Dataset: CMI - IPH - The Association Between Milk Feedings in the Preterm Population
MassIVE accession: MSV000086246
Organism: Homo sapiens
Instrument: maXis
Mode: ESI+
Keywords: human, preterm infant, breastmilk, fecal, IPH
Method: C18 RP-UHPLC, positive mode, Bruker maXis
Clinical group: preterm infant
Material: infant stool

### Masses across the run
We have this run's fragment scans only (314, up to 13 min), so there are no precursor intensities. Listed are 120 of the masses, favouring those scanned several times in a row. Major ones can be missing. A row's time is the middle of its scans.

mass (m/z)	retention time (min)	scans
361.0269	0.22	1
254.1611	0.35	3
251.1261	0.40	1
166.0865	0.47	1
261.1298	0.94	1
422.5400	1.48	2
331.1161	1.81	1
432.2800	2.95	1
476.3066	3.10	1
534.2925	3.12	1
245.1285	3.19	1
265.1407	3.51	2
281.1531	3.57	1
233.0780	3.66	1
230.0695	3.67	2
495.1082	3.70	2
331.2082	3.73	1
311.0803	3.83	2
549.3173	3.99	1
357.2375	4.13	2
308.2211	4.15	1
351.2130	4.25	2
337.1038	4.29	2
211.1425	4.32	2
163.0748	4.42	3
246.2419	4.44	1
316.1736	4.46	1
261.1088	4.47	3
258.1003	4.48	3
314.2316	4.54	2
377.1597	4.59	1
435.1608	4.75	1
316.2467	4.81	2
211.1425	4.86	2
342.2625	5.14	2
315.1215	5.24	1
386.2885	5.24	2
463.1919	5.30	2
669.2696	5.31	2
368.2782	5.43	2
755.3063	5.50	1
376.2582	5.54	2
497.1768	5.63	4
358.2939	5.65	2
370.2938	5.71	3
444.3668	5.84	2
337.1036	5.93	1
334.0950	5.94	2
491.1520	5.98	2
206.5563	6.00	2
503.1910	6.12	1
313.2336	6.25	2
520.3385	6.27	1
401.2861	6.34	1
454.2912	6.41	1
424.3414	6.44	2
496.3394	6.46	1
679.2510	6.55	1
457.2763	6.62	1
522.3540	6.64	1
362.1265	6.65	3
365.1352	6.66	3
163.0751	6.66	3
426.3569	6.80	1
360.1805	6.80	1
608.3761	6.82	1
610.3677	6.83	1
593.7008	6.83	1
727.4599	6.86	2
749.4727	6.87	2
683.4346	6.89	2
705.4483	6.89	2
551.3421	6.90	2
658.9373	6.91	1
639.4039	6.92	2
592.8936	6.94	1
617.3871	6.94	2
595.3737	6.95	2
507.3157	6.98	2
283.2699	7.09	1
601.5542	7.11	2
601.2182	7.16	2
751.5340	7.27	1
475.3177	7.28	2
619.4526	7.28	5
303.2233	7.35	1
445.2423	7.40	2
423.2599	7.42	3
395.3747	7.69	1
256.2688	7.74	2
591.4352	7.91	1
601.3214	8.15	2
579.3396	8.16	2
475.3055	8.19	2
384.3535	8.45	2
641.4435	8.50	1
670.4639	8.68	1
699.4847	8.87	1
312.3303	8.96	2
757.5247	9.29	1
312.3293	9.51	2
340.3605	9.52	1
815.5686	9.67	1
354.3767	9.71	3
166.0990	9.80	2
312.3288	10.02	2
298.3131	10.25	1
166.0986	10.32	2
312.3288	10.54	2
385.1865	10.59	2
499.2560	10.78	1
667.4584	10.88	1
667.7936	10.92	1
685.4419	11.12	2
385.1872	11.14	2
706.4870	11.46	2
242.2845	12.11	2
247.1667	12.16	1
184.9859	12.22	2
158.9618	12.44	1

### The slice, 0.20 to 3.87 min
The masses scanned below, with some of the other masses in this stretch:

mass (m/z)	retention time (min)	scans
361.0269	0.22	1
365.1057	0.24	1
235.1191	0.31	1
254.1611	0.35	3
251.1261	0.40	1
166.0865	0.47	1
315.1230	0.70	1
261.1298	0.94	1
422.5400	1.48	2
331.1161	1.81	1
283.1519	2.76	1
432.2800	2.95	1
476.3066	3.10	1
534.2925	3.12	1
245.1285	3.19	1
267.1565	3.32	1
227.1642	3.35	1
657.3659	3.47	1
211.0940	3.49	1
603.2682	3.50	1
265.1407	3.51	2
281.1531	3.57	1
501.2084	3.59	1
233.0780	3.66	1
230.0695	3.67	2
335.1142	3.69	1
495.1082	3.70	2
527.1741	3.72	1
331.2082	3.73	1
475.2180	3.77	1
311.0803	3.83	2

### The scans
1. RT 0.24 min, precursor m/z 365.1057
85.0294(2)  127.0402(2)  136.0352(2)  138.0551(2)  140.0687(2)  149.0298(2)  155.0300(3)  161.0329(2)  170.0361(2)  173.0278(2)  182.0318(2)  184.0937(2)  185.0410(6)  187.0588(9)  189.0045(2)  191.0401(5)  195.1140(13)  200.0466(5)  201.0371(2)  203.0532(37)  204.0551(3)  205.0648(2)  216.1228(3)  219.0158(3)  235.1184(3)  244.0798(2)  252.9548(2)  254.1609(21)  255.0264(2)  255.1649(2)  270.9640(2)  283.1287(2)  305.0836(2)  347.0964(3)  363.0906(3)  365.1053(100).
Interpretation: C12H22NaO11+; most likely C12H22O11 as [M+Na]+. No structure assigned. Confidence 0.80. Likely class: Organooxygen compounds.
Assigned peaks: 365.1053: C12H22NaO11+ (precursor); 347.0964: C12H20NaO10+ loss of H2O; 305.0836: C10H18NaO9+ loss of C2H4O2; 235.1184: C10H19O6+ loss of C2H3NaO5; 203.0532: C6H12NaO6+ loss of C6H10O5; 201.0371: C6H10NaO6+ loss of C6H12O5; 200.0466: C12H8O3+•; 189.0045: C6H5O7+; 187.0588: C6H12NaO5+ loss of C6H10O6; 127.0402: C6H7O3+; 85.0294: C4H5O2+

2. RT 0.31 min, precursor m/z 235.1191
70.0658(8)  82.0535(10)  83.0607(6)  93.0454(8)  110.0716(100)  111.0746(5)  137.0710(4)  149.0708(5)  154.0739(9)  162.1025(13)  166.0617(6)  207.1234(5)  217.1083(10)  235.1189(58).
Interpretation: Neutral formula C11H14N4O2 ([M+H]+); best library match Cyclo(his-pro), SMILES O=C1NC(Cc2cnc[nH]2)C(=O)N2CCCC12. (Organic acids and derivatives > Carboxylic acids and derivatives).
Assigned peaks: 235.1189: C11H15N4O2+ (precursor); 217.1083: C11H13N4O+ loss of H2O; 207.1234: C10H15N4O+ loss of CO; 166.0617: C7H8N3O2+ loss of C4H7N; 162.1025: C9H12N3+ loss of C2H3NO2; 149.0708: C8H9N2O+ loss of C3H6N2O; 137.0710: C7H9N2O+ loss of C4H6N2O; 110.0716: C5H8N3+ loss of C6H7NO2; 93.0454: C5H5N2+ loss of C6H10N2O2; 83.0607: C4H7N2+ loss of C7H8N2O2; 70.0658: C4H8N+ loss of C7H7N3O2

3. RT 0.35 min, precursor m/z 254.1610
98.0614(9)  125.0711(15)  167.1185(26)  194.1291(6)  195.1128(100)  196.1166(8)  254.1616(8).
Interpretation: [M+H]+ of C11H19N5O2; a weak lead is Verpacamide A, NC(N)=NCCCC1NC(=O)C2CCCN2C1=O or something close to it. Confidence 0.59. Likely class: Carboxylic acids and derivatives.
Assigned peaks: 254.1616: C11H20N5O2+ (precursor); 195.1128: C10H15N2O2+ loss of CH5N3; 194.1291: C10H16N3O+ loss of CH4N2O; 167.1185: C9H15N2O+ loss of C2H5N3O; 125.0711: C6H9N2O+ loss of C5H11N3O

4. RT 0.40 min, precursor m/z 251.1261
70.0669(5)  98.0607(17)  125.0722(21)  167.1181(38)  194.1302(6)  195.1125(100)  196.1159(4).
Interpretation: Small ions: 98.0607 C5H8NO+.

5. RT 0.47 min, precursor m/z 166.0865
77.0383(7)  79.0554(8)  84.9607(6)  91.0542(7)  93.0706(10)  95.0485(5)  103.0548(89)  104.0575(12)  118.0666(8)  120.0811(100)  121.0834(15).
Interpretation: C9H11NO2, seen as [M+H]+. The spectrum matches Phenylalanine, NC(Cc1ccccc1)C(=O)O (MSI level 2). Class: Carboxylic acids and derivatives.
Assigned peaks: 120.0811: C8H10N+ phenylalanine immonium; 103.0548: C8H7+ loss of CH5NO2; 93.0706: C7H9+ (*Cc1ccccc1); 91.0542: C7H7+ benzyl/tropylium; 79.0554: C6H7+ (*c1ccccc1)

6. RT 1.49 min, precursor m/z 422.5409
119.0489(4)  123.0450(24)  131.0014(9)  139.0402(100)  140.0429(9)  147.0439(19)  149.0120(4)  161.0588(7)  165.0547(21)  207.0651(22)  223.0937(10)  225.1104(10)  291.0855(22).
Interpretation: Small ions: 139.0402 C7H7O3+, 123.0450 C7H7O2+.

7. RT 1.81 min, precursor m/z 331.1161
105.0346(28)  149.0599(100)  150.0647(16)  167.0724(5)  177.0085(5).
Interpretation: C18H19O6+; most likely C18H18O6 as [M+H]+. No structure assigned. Confidence 0.94. Likely class: Benzene and substituted derivatives.
Ranked candidates for C18H18O6 [M+H]+: O=C(OCCOOCCOC(=O)c1ccccc1)c1ccccc1 (in silico): 0.11; O=C(OCCOCCOC(=O)c1ccccc1O)c1ccccc1 (in silico): 0.04; something else: 0.85
Assigned peaks: 149.0599: C9H9O2+ loss of C9H10O4; 105.0346: C7H5O+

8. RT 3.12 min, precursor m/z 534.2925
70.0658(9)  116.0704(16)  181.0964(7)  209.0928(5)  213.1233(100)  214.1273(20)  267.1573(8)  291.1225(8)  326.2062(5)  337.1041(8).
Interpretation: C26H40N5O7+; most likely C26H39N5O7 as [M+H]+. No structure assigned. Confidence 0.94.
Assigned peaks: 337.1041: C15H17N2O7+ loss of C11H23N3; 291.1225: C16H19O5+; 213.1233: C10H17N2O3+; 209.0928: C10H13N2O3+; 116.0704: C5H10NO2+; 70.0658: C4H8N+

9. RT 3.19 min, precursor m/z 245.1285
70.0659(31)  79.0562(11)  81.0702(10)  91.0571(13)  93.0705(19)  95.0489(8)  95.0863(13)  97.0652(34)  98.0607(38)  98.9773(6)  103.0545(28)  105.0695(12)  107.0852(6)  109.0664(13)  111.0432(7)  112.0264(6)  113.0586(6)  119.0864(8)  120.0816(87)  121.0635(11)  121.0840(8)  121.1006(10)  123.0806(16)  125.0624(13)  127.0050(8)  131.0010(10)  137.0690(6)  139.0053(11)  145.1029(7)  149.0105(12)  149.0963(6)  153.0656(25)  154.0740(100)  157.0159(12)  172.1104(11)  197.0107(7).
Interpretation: The ion is C14H17N2O2+. Confidence 1.00. Likely class: Carboxylic acids and derivatives.
Assigned peaks: 154.0740: C7H10N2O2+•; 153.0656: C7H9N2O2+ loss of C7H8; 149.0963: C10H13O+ loss of C4H4N2O; 123.0806: C8H11O+ loss of C6H6N2O; 121.1006: C9H13+ loss of C5H4N2O2; 120.0816: C8H10N+ loss of C6H7NO2; 119.0864: C9H11+ loss of C5H6N2O2; 111.0432: C6H7O2+ loss of C8H10N2; 107.0852: C8H11+ loss of C6H6N2O2; 105.0695: C8H9+ loss of C6H8N2O2; 103.0545: C8H7+ loss of C6H10N2O2; 98.0607: C5H8NO+ loss of C9H9NO; 97.0652: C6H9O+ loss of C8H8N2O; 95.0863: C7H11+ loss of C7H6N2O2; 95.0489: C6H7O+ loss of C8H10N2O; 93.0705: C7H9+ loss of C7H8N2O2; 81.0702: C6H9+ loss of C8H8N2O2; 70.0659: C4H8N+ loss of C10H9NO2

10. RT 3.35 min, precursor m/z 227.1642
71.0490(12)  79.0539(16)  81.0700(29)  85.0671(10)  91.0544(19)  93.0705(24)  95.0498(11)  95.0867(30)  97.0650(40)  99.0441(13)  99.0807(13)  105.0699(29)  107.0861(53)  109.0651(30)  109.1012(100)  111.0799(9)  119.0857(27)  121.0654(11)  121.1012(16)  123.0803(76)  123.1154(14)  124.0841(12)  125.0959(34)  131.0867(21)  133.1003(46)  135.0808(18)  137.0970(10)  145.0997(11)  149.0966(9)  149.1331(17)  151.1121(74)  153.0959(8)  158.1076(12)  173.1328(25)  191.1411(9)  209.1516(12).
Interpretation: C13H23O3+; most likely C13H22O3 as [M+H]+. No structure assigned. Confidence 0.86.
Ranked candidates for C13H22O3 [M+H]+: 6,6-dimethyl-2,5,10-undecanetrione, CC(=O)CCCC(C)(C)C(=O)CCC(C)=O: 0.19; something else: 0.81
Assigned peaks: 173.1328: C13H17+ loss of 3 H2O; 151.1121: C10H15O+ loss of C3H8O2; 149.1331: C11H17+ loss of C2H6O3; 149.0966: C10H13O+; 137.0970: C9H13O+ loss of C4H10O2; 131.0867: C10H11+; 125.0959: C8H13O+ loss of C5H10O2; 123.0803: C8H11O+ loss of C5H12O2; 121.1012: C9H13+ loss of C4H10O3; 121.0654: C8H9O+; 119.0857: C9H11+; 111.0799: C7H11O+ loss of C6H12O2; 109.1012: C8H13+ loss of C5H10O3; 109.0651: C7H9O+ loss of C6H14O2; 107.0861: C8H11+ loss of C5H12O3; 105.0699: C8H9+; 99.0807: C6H11O+ loss of C7H12O2; 99.0441: C5H7O2+ loss of C8H16O; 97.0650: C6H9O+ loss of C7H14O2; 95.0867: C7H11+ loss of C6H12O3; 95.0498: C6H7O+ loss of C7H16O2; 93.0705: C7H9+ loss of C6H14O3; 91.0544: C7H7+; 81.0700: C6H9+ loss of C7H14O3; 79.0539: C6H7+ loss of C7H16O3; 71.0490: C4H7O+ loss of C9H16O2

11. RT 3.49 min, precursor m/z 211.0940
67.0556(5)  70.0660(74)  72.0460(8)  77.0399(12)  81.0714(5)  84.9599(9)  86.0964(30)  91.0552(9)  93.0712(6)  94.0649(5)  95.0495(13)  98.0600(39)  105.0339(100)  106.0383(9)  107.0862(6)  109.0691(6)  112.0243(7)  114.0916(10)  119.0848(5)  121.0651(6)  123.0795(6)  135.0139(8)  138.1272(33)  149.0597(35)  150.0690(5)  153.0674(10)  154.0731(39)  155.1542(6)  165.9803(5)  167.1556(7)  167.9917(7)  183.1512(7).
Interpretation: Not annotated.

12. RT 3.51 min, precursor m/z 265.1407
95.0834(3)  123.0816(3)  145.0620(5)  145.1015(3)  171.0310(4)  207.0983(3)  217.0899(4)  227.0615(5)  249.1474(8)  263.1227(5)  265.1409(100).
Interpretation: Best ion formula, uncertain: C13H22NaO4+.

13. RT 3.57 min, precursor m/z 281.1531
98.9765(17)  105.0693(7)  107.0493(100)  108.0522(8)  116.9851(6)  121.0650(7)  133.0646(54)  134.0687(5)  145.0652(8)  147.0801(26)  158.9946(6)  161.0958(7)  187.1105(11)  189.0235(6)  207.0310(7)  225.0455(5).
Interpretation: The ion is C19H21O2+. Confidence 0.99.
Ranked candidates: 4-[7-(4-hydroxyphenyl)hepta-1,6-dienyl]phenol, Oc1ccc(C=CCCCC=Cc2ccc(O)cc2)cc1 as [M+H]+: 0.07; 1,7-bis(4-hydroxyphenyl)-(6E)-6-hepten-3-ol, Oc1ccc(C=CCCC(O)CCc2ccc(O)cc2)cc1 as [M+H-H2O]+: 0.05; something else: 0.88
Assigned peaks: 161.0958: C11H13O+ loss of C8H8O; 147.0801: C10H11O+ loss of C9H10O; 145.0652: C10H9O+ loss of C9H12O; 133.0646: C9H9O+ loss of C10H12O; 121.0650: C8H9O+ loss of C11H12O; 107.0493: C7H7O+ loss of C12H14O; 105.0693: C8H9+ loss of C11H12O2

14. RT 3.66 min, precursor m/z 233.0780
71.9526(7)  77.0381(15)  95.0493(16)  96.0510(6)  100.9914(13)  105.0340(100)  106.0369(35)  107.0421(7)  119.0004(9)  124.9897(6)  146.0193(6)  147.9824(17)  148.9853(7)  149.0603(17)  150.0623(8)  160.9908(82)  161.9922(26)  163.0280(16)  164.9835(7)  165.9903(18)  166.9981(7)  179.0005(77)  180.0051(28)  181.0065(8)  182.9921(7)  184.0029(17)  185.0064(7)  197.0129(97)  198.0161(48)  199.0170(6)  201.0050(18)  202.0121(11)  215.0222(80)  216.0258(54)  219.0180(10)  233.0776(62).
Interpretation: The ion is C11H14NaO4+. A better scan would help confirm this. Some main peaks are unassigned, so the spectrum may be mixed.

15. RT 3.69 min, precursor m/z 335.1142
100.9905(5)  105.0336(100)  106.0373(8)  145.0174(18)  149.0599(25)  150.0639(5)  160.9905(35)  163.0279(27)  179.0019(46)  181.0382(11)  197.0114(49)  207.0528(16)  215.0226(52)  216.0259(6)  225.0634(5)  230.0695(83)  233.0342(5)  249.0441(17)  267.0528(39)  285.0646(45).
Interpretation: Likely metal adduct ion. Confidence 0.66.

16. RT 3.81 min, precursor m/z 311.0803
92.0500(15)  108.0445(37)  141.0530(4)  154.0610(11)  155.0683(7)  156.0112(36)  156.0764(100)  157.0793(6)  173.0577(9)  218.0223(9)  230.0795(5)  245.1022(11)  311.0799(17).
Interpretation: Likely Sulfadimethoxine, COc1cc(NS(=O)(=O)c2ccc(N)cc2)nc(OC)n1 (C12H14N4O4S, [M+H]+). Confidence 0.79. Likely class: Benzene and substituted derivatives.
Ranked candidates for C12H14N4O4S [M+H]+: Sulfadimethoxine, COc1cc(NS(=O)(=O)c2ccc(N)cc2)nc(OC)n1: 0.79; sulphamoprine, COc1cc(OC)nc(NS(=O)(=O)c2ccc(N)cc2)n1: 0.09; Sulfadoxine, COc1ncnc(NS(=O)(=O)c2ccc(N)cc2)c1OC: 0.05; something else: 0.07
Assigned peaks: 311.0799: C12H15N4O4S+ (precursor); 245.1022: C12H13N4O2+ loss of H2O2S; 218.0223: C6H8N3O4S+ (*S(=O)(=O)Nc1cc(OC)nc(OC)n1); 156.0764: C6H10N3O2+ (*Nc1cc(OC)nc(OC)n1); 156.0112: C6H6NO2S+ (*S(=O)(=O)c1ccc(N)cc1); 154.0610: C6H8N3O2+ (*Nc1cc(OC)nc(OC)n1); 108.0445: C6H6NO+; 92.0500: C6H6N+ (*c1ccc(N)cc1)

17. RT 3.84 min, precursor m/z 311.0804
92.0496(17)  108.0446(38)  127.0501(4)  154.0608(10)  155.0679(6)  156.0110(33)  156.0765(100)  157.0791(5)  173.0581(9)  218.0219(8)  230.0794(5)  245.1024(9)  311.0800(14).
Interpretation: Likely Sulfadimethoxine, COc1cc(NS(=O)(=O)c2ccc(N)cc2)nc(OC)n1 (C12H14N4O4S, [M+H]+). Confidence 0.79. Likely class: Benzene and substituted derivatives.
Ranked candidates for C12H14N4O4S [M+H]+: Sulfadimethoxine, COc1cc(NS(=O)(=O)c2ccc(N)cc2)nc(OC)n1: 0.79; sulphamoprine, COc1cc(OC)nc(NS(=O)(=O)c2ccc(N)cc2)n1: 0.09; Sulfadoxine, COc1ncnc(NS(=O)(=O)c2ccc(N)cc2)c1OC: 0.05; something else: 0.07
Assigned peaks: 311.0800: C12H15N4O4S+ (precursor); 245.1024: C12H13N4O2+ loss of H2O2S; 218.0219: C6H8N3O4S+ (*S(=O)(=O)Nc1cc(OC)nc(OC)n1); 156.0765: C6H10N3O2+ (*Nc1cc(OC)nc(OC)n1); 156.0110: C6H6NO2S+ (*S(=O)(=O)c1ccc(N)cc1); 154.0608: C6H8N3O2+ (*Nc1cc(OC)nc(OC)n1); 127.0501: C5H7N2O2+ loss of C7H8N2O2S; 108.0446: C6H6NO+; 92.0496: C6H6N+ (*c1ccc(N)cc1)

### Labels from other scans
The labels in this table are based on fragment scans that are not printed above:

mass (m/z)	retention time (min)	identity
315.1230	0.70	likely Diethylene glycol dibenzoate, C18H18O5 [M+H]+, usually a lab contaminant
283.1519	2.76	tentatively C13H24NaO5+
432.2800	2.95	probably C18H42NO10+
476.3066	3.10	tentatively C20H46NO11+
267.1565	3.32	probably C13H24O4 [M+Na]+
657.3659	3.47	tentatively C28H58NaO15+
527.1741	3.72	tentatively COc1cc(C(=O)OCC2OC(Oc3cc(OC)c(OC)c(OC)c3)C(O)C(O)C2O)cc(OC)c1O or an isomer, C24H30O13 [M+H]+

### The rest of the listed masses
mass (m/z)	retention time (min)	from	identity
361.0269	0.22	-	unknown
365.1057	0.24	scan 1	probably C12H22O11 [M+Na]+
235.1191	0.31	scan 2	putatively Cyclo(his-pro), C11H14N4O2 [M+H]+
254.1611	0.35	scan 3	tentatively Verpacamide A or an isomer, C11H19N5O2 [M+H]+
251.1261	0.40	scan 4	unknown
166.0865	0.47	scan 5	putatively Phenylalanine, C9H11NO2 [M+H]+
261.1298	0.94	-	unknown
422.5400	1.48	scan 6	unknown
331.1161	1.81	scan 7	probably C18H18O6 [M+H]+
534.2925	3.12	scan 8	probably C26H39N5O7 [M+H]+
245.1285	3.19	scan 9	C14H17N2O2+
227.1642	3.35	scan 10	probably C13H22O3 [M+H]+
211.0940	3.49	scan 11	unknown
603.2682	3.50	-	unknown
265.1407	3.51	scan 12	tentatively C13H22NaO4+
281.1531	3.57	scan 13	C19H21O2+
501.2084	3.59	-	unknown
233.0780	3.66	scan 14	probably C11H14NaO4+ (the spectrum may be mixed)
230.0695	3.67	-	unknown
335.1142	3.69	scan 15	probably a metal adduct ion
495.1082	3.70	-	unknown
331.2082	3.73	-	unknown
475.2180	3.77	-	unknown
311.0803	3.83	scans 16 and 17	likely Sulfadimethoxine, C12H14N4O4S [M+H]+, often an added standard